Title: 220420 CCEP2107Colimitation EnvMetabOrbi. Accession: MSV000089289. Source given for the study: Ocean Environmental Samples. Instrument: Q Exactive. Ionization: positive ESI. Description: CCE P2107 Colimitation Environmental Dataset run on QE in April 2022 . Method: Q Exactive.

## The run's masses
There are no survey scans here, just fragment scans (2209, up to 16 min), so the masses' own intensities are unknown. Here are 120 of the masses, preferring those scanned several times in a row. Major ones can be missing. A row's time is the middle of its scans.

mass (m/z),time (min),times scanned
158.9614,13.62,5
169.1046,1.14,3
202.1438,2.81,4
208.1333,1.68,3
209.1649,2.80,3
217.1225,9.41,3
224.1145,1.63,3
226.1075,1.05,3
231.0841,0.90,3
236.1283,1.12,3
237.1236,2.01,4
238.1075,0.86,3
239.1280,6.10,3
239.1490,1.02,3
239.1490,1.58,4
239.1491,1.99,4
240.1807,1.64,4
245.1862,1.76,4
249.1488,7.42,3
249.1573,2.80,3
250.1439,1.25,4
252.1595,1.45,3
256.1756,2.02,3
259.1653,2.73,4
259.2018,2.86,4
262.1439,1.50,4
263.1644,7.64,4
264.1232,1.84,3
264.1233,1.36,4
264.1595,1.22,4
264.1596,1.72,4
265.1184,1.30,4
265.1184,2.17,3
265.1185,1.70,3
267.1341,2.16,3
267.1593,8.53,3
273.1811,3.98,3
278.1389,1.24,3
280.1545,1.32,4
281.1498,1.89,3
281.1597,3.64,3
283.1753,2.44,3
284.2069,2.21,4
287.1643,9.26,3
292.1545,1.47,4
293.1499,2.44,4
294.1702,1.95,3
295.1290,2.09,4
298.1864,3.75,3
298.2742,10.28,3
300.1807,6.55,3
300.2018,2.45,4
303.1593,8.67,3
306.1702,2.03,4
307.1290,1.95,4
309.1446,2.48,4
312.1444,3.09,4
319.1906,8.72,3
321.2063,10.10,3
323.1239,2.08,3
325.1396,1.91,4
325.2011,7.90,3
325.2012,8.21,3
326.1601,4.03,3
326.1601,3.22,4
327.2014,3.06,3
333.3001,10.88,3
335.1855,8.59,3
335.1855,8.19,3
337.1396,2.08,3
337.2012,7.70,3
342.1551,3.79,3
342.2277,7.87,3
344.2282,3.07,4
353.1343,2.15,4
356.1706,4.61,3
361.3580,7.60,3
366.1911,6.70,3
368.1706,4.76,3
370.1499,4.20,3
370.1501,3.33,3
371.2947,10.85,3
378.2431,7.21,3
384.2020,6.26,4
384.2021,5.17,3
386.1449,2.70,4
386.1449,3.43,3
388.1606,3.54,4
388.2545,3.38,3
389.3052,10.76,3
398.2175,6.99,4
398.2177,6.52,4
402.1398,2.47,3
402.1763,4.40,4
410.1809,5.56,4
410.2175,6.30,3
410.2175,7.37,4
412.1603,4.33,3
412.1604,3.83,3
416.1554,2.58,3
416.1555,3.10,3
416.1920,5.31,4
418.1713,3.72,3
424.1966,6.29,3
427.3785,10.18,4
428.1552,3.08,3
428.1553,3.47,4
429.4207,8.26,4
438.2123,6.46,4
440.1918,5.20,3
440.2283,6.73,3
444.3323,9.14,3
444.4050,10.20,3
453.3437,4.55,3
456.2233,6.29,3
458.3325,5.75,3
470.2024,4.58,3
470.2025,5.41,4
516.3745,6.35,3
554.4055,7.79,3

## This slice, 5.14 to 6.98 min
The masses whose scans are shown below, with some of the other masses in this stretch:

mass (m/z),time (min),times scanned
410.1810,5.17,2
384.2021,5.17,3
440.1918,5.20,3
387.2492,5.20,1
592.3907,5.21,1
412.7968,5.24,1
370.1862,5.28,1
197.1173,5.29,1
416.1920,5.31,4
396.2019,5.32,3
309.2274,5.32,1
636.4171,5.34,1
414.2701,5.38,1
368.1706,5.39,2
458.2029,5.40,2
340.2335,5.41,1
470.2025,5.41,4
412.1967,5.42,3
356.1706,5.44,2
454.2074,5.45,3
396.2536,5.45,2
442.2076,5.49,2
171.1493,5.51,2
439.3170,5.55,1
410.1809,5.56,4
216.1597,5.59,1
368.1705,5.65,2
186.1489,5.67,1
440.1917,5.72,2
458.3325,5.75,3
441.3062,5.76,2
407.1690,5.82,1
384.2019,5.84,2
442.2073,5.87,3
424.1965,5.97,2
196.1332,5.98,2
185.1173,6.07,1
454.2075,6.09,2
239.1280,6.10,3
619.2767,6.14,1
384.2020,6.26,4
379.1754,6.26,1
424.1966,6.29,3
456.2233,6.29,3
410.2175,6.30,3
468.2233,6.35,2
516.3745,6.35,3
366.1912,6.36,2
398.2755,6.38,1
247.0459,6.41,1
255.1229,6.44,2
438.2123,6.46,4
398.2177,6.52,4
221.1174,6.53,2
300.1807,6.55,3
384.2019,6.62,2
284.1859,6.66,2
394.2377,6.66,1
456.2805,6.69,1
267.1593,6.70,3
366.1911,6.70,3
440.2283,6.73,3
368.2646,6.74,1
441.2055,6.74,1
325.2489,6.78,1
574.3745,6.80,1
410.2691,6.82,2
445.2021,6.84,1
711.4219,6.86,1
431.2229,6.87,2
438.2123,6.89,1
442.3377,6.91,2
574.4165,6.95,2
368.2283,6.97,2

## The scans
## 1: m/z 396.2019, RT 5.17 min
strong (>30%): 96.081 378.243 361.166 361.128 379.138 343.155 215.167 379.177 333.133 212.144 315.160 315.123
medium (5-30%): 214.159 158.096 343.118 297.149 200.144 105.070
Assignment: Ion formula C20H30NO7+; adduct and structure open.
Assigned peaks: m/z 105.070 C8H9+; m/z 158.096 C11H12N+; m/z 200.144 C14H18N+; m/z 212.144 C15H18N+; m/z 214.159 C15H20N+; m/z 215.167 C15H21N+•; m/z 297.149 C19H21O3+; m/z 315.123 C18H19O5+; m/z 315.160 C19H23O4+; m/z 333.133 C18H21O6+; m/z 343.155 C20H23O5+ loss of 2 H2O + NH3; m/z 361.166 C20H25O6+ loss of H2O + NH3

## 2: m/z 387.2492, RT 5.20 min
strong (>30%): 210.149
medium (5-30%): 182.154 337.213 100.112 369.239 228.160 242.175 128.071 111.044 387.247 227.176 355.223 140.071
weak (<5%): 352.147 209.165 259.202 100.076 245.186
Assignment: Ion C19H35N2O6+, likely [M+H]+ of C19H34N2O6; structure open.
Assigned peaks: m/z 100.112 C6H14N+; m/z 111.044 C6H7O2+; m/z 128.071 C6H10NO2+; m/z 140.071 C7H10NO2+; m/z 182.154 C11H20NO+; m/z 210.149 C12H20NO2+; m/z 227.176 C12H23N2O2+; m/z 228.160 C12H22NO3+; m/z 242.175 C13H24NO3+; m/z 337.213 C18H29N2O4+; m/z 355.223 C18H31N2O5+ loss of CH4O; m/z 369.239 C19H33N2O5+ loss of H2O; m/z 387.247 precursor

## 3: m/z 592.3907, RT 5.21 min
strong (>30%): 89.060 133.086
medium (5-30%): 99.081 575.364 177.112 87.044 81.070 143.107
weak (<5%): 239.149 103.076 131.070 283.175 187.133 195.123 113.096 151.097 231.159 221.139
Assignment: Ion C26H58NO13+, likely [M+NH4]+ of C26H54O13; structure open. Likely class: Organooxygen compounds.
Assigned peaks: m/z 81.070 C6H9+; m/z 87.044 C4H7O2+; m/z 89.060 C4H9O2+; m/z 99.081 C6H11O+; m/z 103.076 C5H11O2+; m/z 131.070 C6H11O3+; m/z 133.086 C6H13O3+; m/z 143.107 C8H15O2+; m/z 177.112 C8H17O4+; m/z 187.133 C10H19O3+; m/z 239.149 C10H23O6+; m/z 283.175 C12H27O7+; m/z 575.364 C26H55O13+ loss of NH3

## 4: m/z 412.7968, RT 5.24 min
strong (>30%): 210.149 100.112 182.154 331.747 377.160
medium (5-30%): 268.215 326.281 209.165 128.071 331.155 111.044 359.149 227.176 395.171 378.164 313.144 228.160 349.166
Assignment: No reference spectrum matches. No formula scored well. By mass alone: 128.071 C6H10NO2+, 111.044 C6H7O2+, 100.112 C6H14N+.

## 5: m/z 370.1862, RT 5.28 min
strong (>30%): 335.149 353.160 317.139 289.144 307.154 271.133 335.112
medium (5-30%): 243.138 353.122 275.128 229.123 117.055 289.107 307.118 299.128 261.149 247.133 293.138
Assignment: Ion C18H28NO7+, likely [M+NH4]+ of C18H24O7; structure open.
Assigned peaks: m/z 117.055 C5H9O3+; m/z 229.123 C15H17O2+; m/z 243.138 C16H19O2+; m/z 247.133 C15H19O3+; m/z 261.149 C16H21O3+; m/z 271.133 C17H19O3+; m/z 275.128 C16H19O4+; m/z 289.107 C16H17O5+; m/z 289.144 C17H21O4+; m/z 293.138 C16H21O5+ loss of C2H7NO2; m/z 299.128 C18H19O4+; m/z 307.118 C16H19O6+; m/z 307.154 C17H23O5+ loss of CH5NO2; m/z 317.139 C18H21O5+ loss of 2 H2O + NH3; m/z 335.149 C18H23O6+ loss of H2O + NH3; m/z 353.160 C18H25O7+ loss of NH3

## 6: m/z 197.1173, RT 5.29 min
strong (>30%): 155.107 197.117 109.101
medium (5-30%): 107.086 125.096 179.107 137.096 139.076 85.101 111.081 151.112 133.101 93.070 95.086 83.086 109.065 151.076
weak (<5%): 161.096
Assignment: Ion formula C11H17O3+; adduct and structure open.
Assigned peaks: m/z 83.086 C6H11+; m/z 85.101 C6H13+; m/z 93.070 C7H9+; m/z 95.086 C7H11+; m/z 107.086 C8H11+ loss of C3H6O3; m/z 109.065 C7H9O+ loss of C4H8O2; m/z 109.101 C8H13+ loss of C3H4O3; m/z 111.081 C7H11O+ loss of C4H6O2; m/z 125.096 C8H13O+ loss of C3H4O2; m/z 133.101 C10H13+ loss of CH2O2 + H2O; m/z 137.096 C9H13O+ loss of C2H4O2; m/z 139.076 C8H11O2+ loss of C3H6O; m/z 151.076 C9H11O2+ loss of C2H6O; m/z 151.112 C10H15O+ loss of CH2O2; m/z 155.107 C9H15O2+ loss of C2H2O; m/z 161.096 C11H13O+ loss of 2 H2O; m/z 179.107 C11H15O2+ loss of H2O; m/z 197.117 precursor

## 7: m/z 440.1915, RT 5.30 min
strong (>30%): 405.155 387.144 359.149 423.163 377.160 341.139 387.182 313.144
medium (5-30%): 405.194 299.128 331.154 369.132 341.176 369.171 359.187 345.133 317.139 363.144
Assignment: Ion C21H30NO9+, likely [M+NH4]+ of C21H26O9; structure open.
Assigned peaks: m/z 299.128 C18H19O4+; m/z 313.144 C19H21O4+; m/z 317.139 C18H21O5+; m/z 331.154 C19H23O5+; m/z 341.139 C20H21O5+; m/z 345.133 C19H21O6+; m/z 359.149 C20H23O6+; m/z 363.144 C19H23O7+ loss of C2H7NO2; m/z 377.160 C20H25O7+ loss of CH5NO2; m/z 387.144 C21H23O7+ loss of 2 H2O + NH3; m/z 405.155 C21H25O8+ loss of H2O + NH3

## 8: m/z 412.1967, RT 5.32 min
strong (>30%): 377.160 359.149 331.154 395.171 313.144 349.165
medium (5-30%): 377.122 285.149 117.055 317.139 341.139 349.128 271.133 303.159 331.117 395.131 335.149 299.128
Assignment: Ion C20H30NO8+, likely [M+NH4]+ of C20H26O8; structure open.
Assigned peaks: m/z 117.055 C5H9O3+; m/z 271.133 C17H19O3+; m/z 285.149 C18H21O3+; m/z 299.128 C18H19O4+; m/z 303.159 C18H23O4+; m/z 313.144 C19H21O4+; m/z 317.139 C18H21O5+; m/z 331.117 C18H19O6+; m/z 331.154 C19H23O5+; m/z 335.149 C18H23O6+ loss of C2H7NO2; m/z 341.139 C20H21O5+; m/z 349.128 C18H21O7+; m/z 349.165 C19H25O6+ loss of CH5NO2; m/z 359.149 C20H23O6+ loss of 2 H2O + NH3; m/z 377.160 C20H25O7+ loss of H2O + NH3; m/z 395.171 C20H27O8+ loss of NH3

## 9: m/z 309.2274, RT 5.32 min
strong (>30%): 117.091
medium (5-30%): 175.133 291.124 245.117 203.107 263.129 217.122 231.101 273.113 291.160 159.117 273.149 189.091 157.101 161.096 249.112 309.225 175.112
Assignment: Ion C15H33O6+, likely [M+H]+ of C15H32O6; structure open.
Assigned peaks: m/z 117.091 C6H13O2+; m/z 157.101 C12H13+; m/z 159.117 C12H15+; m/z 161.096 C11H13O+; m/z 175.133 C9H19O3+; m/z 309.225 precursor

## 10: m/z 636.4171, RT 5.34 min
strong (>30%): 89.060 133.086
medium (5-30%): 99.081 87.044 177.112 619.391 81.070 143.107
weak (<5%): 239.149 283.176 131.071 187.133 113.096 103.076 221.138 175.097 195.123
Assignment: Ion C28H62NO14+, likely [M+NH4]+ of C28H58O14; structure open.
Assigned peaks: m/z 81.070 C6H9+; m/z 87.044 C4H7O2+; m/z 89.060 C4H9O2+; m/z 99.081 C6H11O+; m/z 133.086 C6H13O3+; m/z 143.107 C8H15O2+; m/z 177.112 C8H17O4+; m/z 239.149 C10H23O6+; m/z 283.176 C12H27O7+; m/z 619.391 C28H59O14+ loss of NH3

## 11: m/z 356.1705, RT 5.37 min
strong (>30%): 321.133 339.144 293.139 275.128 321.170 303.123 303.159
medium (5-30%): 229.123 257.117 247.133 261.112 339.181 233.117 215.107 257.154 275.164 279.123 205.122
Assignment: Ion C17H26NO7+, likely [M+NH4]+ of C17H22O7; structure open.
Assigned peaks: m/z 205.122 C13H17O2+; m/z 215.107 C14H15O2+; m/z 229.123 C15H17O2+; m/z 233.117 C14H17O3+; m/z 247.133 C15H19O3+; m/z 257.117 C16H17O3+; m/z 261.112 C15H17O4+; m/z 275.128 C16H19O4+; m/z 279.123 C15H19O5+ loss of C2H7NO2; m/z 293.139 C16H21O5+ loss of CH5NO2; m/z 303.123 C17H19O5+ loss of 2 H2O + NH3; m/z 321.133 C17H21O6+ loss of H2O + NH3; m/z 339.144 C17H23O7+ loss of NH3

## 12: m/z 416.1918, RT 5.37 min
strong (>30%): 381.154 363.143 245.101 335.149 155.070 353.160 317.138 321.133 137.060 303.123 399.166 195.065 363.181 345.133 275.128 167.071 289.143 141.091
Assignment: Ion formula C19H30NO9+; adduct and structure open.
Assigned peaks: m/z 137.060 C8H9O2+; m/z 141.091 C8H13O2+; m/z 155.070 C8H11O3+; m/z 167.071 C9H11O3+; m/z 195.065 C10H11O4+; m/z 275.128 C16H19O4+; m/z 289.143 C17H21O4+; m/z 303.123 C17H19O5+; m/z 317.138 C18H21O5+; m/z 321.133 C17H21O6+; m/z 335.149 C18H23O6+; m/z 353.160 C18H25O7+ loss of CH5NO2; m/z 363.143 C19H23O7+ loss of 2 H2O + NH3; m/z 381.154 C19H25O8+ loss of H2O + NH3; m/z 399.166 C19H27O9+ loss of NH3

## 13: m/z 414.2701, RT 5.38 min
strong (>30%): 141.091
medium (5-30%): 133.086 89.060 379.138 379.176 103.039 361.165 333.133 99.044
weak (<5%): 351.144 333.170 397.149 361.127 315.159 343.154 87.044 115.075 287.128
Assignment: Ion C18H40NO9+, likely [M+NH4]+ of C18H36O9; structure open.
Assigned peaks: m/z 89.060 C4H9O2+; m/z 99.044 C5H7O2+; m/z 103.039 C4H7O3+; m/z 133.086 C6H13O3+; m/z 141.091 C8H13O2+

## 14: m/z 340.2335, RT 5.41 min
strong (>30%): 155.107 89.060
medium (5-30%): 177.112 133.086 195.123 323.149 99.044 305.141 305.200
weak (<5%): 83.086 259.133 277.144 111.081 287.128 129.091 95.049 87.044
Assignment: Ion C15H34NO7+, likely [M+NH4]+ of C15H30O7; structure open.
Assigned peaks: m/z 83.086 C6H11+; m/z 89.060 C4H9O2+; m/z 99.044 C5H7O2+; m/z 133.086 C6H13O3+; m/z 155.107 C9H15O2+; m/z 177.112 C8H17O4+; m/z 195.123 C8H19O5+

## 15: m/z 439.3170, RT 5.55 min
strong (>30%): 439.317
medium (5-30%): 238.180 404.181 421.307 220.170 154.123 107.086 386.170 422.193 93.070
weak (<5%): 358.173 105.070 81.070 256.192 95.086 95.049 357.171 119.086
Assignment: Ion formula probably C24H43N2O5+.
Assigned peaks: m/z 81.070 C6H9+; m/z 93.070 C7H9+; m/z 95.049 C6H7O+; m/z 95.086 C7H11+; m/z 105.070 C8H9+; m/z 107.086 C8H11+; m/z 119.086 C9H11+; m/z 154.123 C9H16NO+; m/z 220.170 C14H22NO+; m/z 238.180 C14H24NO2+; m/z 256.192 C14H26NO3+; m/z 421.307 C24H41N2O4+ loss of H2O; m/z 439.317 precursor

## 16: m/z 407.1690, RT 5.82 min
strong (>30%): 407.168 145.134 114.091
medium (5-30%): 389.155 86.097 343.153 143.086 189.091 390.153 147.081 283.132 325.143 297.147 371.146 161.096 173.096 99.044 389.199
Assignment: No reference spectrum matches. No formula scored well. Losses from the precursor: CH2O2 + H2O to 343.153. By mass alone: 173.096 C12H13O+, 145.134 C7H17N2O+, 143.086 C11H11+, 114.091 C6H12NO+, 99.044 C5H7O2+, 86.097 C5H12N+. Often a marker: 86.097 (leucine or isoleucine immonium); isomers are possible.

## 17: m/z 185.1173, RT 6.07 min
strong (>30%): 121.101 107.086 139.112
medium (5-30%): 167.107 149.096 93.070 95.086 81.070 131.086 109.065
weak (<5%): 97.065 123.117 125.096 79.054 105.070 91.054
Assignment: Ion formula C10H17O3+; adduct and structure open.
Assigned peaks: m/z 81.070 C6H9+; m/z 93.070 C7H9+ loss of C3H8O3; m/z 95.086 C7H11+ loss of C3H6O3; m/z 97.065 C6H9O+ loss of C4H8O2; m/z 107.086 C8H11+ loss of C2H6O3; m/z 109.065 C7H9O+ loss of C3H8O2; m/z 121.101 C9H13+ loss of CH2O2 + H2O; m/z 131.086 C10H11+ loss of 3 H2O; m/z 139.112 C9H15O+ loss of CH2O2; m/z 149.096 C10H13O+ loss of 2 H2O; m/z 167.107 C10H15O2+ loss of H2O

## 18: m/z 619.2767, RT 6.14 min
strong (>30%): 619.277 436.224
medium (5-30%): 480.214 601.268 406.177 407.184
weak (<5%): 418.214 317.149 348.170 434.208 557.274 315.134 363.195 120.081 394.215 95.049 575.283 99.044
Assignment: Ion C33H39N4O8+, likely [M+H]+ of C33H38N4O8; structure open.
Assigned peaks: m/z 315.134 C17H19N2O4+; m/z 317.149 C17H21N2O4+; m/z 348.170 C21H22N3O2+; m/z 406.177 C23H24N3O4+; m/z 407.184 C23H25N3O4+•; m/z 418.214 C25H28N3O3+; m/z 434.208 C25H28N3O4+; m/z 436.224 C25H30N3O4+; m/z 480.214 C26H30N3O6+; m/z 601.268 C33H37N4O7+ loss of H2O; m/z 619.277 precursor

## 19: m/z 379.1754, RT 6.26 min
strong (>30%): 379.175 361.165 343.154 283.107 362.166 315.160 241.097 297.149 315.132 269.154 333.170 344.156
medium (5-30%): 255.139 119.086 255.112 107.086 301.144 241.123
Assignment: Ion formula C20H27O7+; adduct and structure open.
Assigned peaks: m/z 107.086 C8H11+; m/z 119.086 C9H11+; m/z 241.123 C16H17O2+; m/z 255.139 C17H19O2+; m/z 269.154 C18H21O2+; m/z 297.149 C19H21O3+; m/z 301.144 C18H21O4+ loss of C2H6O3; m/z 315.160 C19H23O4+ loss of CH2O2 + H2O; m/z 333.170 C19H25O5+ loss of CH2O2; m/z 343.154 C20H23O5+ loss of 2 H2O; m/z 361.165 C20H25O6+ loss of H2O; m/z 379.175 precursor

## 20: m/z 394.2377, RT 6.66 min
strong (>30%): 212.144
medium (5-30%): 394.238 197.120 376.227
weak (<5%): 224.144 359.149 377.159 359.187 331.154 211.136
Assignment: Ion formula C25H32NO3+; adduct and structure open.
Assigned peaks: m/z 197.120 C14H15N+•; m/z 212.144 C15H18N+; m/z 224.144 C16H18N+; m/z 376.227 C25H30NO2+ loss of H2O; m/z 394.238 precursor

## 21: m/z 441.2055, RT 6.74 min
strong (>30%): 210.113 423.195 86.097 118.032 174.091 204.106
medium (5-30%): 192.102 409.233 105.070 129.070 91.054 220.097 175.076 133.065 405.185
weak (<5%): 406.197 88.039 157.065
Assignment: Ion formula C21H33N2O6S+; adduct and structure open.
Assigned peaks: m/z 86.097 C5H12N+; m/z 88.039 C3H6NO2+; m/z 91.054 C7H7+; m/z 105.070 C8H9+; m/z 118.032 C4H8NOS+; m/z 129.070 C10H9+; m/z 133.065 C9H9O+; m/z 174.091 C11H12NO+; m/z 175.076 C11H11O2+; m/z 192.102 C11H14NO2+; m/z 204.106 C9H18NO2S+; m/z 210.113 C11H16NO3+; m/z 220.097 C12H14NO3+; m/z 405.185 C21H29N2O4S+ loss of 2 H2O; m/z 409.233 C21H33N2O6+ loss of S; m/z 423.195 C21H31N2O5S+ loss of H2O

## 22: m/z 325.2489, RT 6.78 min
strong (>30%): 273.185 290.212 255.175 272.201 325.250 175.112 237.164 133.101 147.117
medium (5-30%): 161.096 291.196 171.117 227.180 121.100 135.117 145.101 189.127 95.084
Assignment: Ion formula probably C18H33N2O3+. The call may need more than this one scan.
Assigned peaks: m/z 133.101 C10H13+; m/z 135.117 C10H15+; m/z 147.117 C11H15+; m/z 161.096 C11H13O+; m/z 171.117 C13H15+; m/z 175.112 C12H15O+; m/z 227.180 C17H23+; m/z 272.201 C18H26NO+ loss of 2 H2O + NH3; m/z 290.212 C18H28NO2+ loss of H2O + NH3; m/z 325.250 precursor

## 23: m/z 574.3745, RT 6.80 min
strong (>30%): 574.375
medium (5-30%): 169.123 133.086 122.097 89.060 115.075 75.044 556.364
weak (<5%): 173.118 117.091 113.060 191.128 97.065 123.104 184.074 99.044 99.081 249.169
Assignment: Ion formula probably C33H52NO7+. This scan alone may not settle the call.
Assigned peaks: m/z 75.044 C3H7O2+; m/z 97.065 C6H9O+; m/z 99.044 C5H7O2+; m/z 99.081 C6H11O+; m/z 113.060 C6H9O2+; m/z 115.075 C6H11O2+; m/z 117.091 C6H13O2+; m/z 122.097 C8H12N+; m/z 169.123 C10H17O2+; m/z 173.118 C9H17O3+; m/z 191.128 C9H19O4+; m/z 249.169 C12H25O5+; m/z 556.364 C33H50NO6+ loss of H2O; m/z 574.375 precursor

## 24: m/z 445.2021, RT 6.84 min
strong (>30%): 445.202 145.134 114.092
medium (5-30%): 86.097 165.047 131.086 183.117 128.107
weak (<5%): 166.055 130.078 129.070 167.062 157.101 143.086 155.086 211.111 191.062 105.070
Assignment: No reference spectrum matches. Formula candidates: C22H35Cl2N2O3+, score 0.11. By mass alone: 145.134 C7H17N2O+, 131.086 C10H11+, 128.107 C7H14NO+, 114.092 C6H12NO+, 86.097 C5H12N+. Often a marker: 86.097 (leucine or isoleucine immonium); isomers are possible.

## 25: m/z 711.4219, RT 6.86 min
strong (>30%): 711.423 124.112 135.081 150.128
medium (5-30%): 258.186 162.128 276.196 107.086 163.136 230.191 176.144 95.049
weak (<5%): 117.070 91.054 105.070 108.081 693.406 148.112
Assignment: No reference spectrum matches. Formula candidates: C40H59N2O9+, score 0.28. By mass alone: 162.128 C11H16N+, 150.128 C10H16N+, 135.081 C9H11O+, 124.112 C8H14N+, 117.070 C9H9+, 107.086 C8H11+, 95.049 C6H7O+.

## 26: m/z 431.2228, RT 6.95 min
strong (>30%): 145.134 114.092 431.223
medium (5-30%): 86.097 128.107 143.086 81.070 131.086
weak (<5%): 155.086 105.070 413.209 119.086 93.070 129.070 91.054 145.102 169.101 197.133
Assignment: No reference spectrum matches. Formula candidates: C21H31N6O2S+, score 0.15. By mass alone: 145.134 C7H17N2O+, 143.086 C11H11+, 131.086 C10H11+, 128.107 C7H14NO+, 114.092 C6H12NO+, 86.097 C5H12N+, 81.070 C6H9+. Often a marker: 86.097 (leucine or isoleucine immonium); isomers are possible.

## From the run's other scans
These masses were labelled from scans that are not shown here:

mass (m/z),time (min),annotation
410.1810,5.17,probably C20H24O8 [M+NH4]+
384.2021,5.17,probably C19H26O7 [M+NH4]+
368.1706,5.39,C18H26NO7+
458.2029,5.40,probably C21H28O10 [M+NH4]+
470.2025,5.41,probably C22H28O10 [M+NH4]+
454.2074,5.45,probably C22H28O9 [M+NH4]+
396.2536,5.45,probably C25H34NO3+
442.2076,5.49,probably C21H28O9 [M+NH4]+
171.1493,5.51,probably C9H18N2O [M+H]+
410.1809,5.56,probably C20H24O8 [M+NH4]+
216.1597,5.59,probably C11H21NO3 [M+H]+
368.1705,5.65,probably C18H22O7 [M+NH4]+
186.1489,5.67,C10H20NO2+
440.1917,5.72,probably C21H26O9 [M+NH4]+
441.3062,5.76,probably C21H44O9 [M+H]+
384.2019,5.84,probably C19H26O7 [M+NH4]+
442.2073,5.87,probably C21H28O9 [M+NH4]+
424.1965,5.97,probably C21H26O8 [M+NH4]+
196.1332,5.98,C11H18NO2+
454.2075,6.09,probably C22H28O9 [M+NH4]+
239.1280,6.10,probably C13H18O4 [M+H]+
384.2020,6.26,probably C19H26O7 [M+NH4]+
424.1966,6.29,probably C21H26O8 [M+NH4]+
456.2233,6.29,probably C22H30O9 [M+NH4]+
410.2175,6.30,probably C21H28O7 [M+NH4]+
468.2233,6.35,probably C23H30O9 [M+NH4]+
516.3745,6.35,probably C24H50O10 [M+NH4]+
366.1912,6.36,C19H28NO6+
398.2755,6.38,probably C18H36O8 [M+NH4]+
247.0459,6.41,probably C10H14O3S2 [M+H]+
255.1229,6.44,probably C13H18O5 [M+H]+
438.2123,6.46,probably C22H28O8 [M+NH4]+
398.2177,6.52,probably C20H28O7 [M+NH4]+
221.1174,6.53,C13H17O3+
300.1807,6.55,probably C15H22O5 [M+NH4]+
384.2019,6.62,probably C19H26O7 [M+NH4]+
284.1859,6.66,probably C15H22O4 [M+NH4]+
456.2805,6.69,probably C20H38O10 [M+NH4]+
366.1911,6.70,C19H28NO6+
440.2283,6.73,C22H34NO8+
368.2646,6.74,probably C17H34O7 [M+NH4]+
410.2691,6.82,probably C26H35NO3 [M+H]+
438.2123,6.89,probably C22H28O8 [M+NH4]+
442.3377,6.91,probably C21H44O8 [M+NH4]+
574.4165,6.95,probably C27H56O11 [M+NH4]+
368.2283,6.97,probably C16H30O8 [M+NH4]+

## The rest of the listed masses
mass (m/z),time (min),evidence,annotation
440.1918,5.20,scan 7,probably C21H26O9 [M+NH4]+
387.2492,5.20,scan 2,probably C19H34N2O6 [M+H]+
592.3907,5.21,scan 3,"probably C26H54O13 [M+NH4]+, in a PEG-type series, so probably a contaminant"
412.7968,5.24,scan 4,unassigned
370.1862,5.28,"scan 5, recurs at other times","probably C18H24O7 [M+NH4]+ (perhaps background, or a peak's tail)"
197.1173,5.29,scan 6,C11H17O3+
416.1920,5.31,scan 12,C19H30NO9+
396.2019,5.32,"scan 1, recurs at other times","C20H30NO7+ (perhaps background, or a peak's tail)"
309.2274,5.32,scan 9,probably C15H32O6 [M+H]+
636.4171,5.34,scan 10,"probably C28H58O14 [M+NH4]+, in a PEG-type series, so probably a contaminant"
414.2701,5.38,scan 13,probably C18H36O9 [M+NH4]+
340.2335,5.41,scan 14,probably C15H30O7 [M+NH4]+
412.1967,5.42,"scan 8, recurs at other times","probably C20H26O8 [M+NH4]+ (perhaps background, or a peak's tail)"
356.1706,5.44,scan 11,probably C17H22O7 [M+NH4]+
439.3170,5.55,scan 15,tentatively C24H43N2O5+
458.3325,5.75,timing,probably [M+NH4]+ of the molecule that gives 441.3062 (C21H44O9)
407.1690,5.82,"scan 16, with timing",probably [M+H-H2O]+ of the molecule that gives 442.2073 (C21H28O9)
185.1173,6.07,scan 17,C10H17O3+
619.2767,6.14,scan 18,probably C33H38N4O8 [M+H]+
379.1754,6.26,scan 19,C20H27O7+
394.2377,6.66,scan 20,C25H32NO3+
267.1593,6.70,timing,probably [M+H]+ of the molecule that gives 284.1859 (C15H22O4)
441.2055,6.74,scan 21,C21H33N2O6S+
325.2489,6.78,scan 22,tentatively C18H33N2O3+
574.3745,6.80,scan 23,tentatively C33H52NO7+
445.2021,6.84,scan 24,unassigned
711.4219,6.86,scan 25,unassigned
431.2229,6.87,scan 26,unassigned

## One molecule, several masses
- At 5.76 min, 2 masses probably come from one molecule, C21H44O9: 441.3062 [M+H]+ and 458.3325 [M+NH4]+.
- At 5.87 min, 2 masses probably come from one molecule, C21H28O9: 442.2073 [M+NH4]+ and 407.1690 [M+H-H2O]+.
- At 6.66 min, 2 masses probably come from one molecule, C15H22O4: 284.1859 [M+NH4]+ and 267.1593 [M+H]+.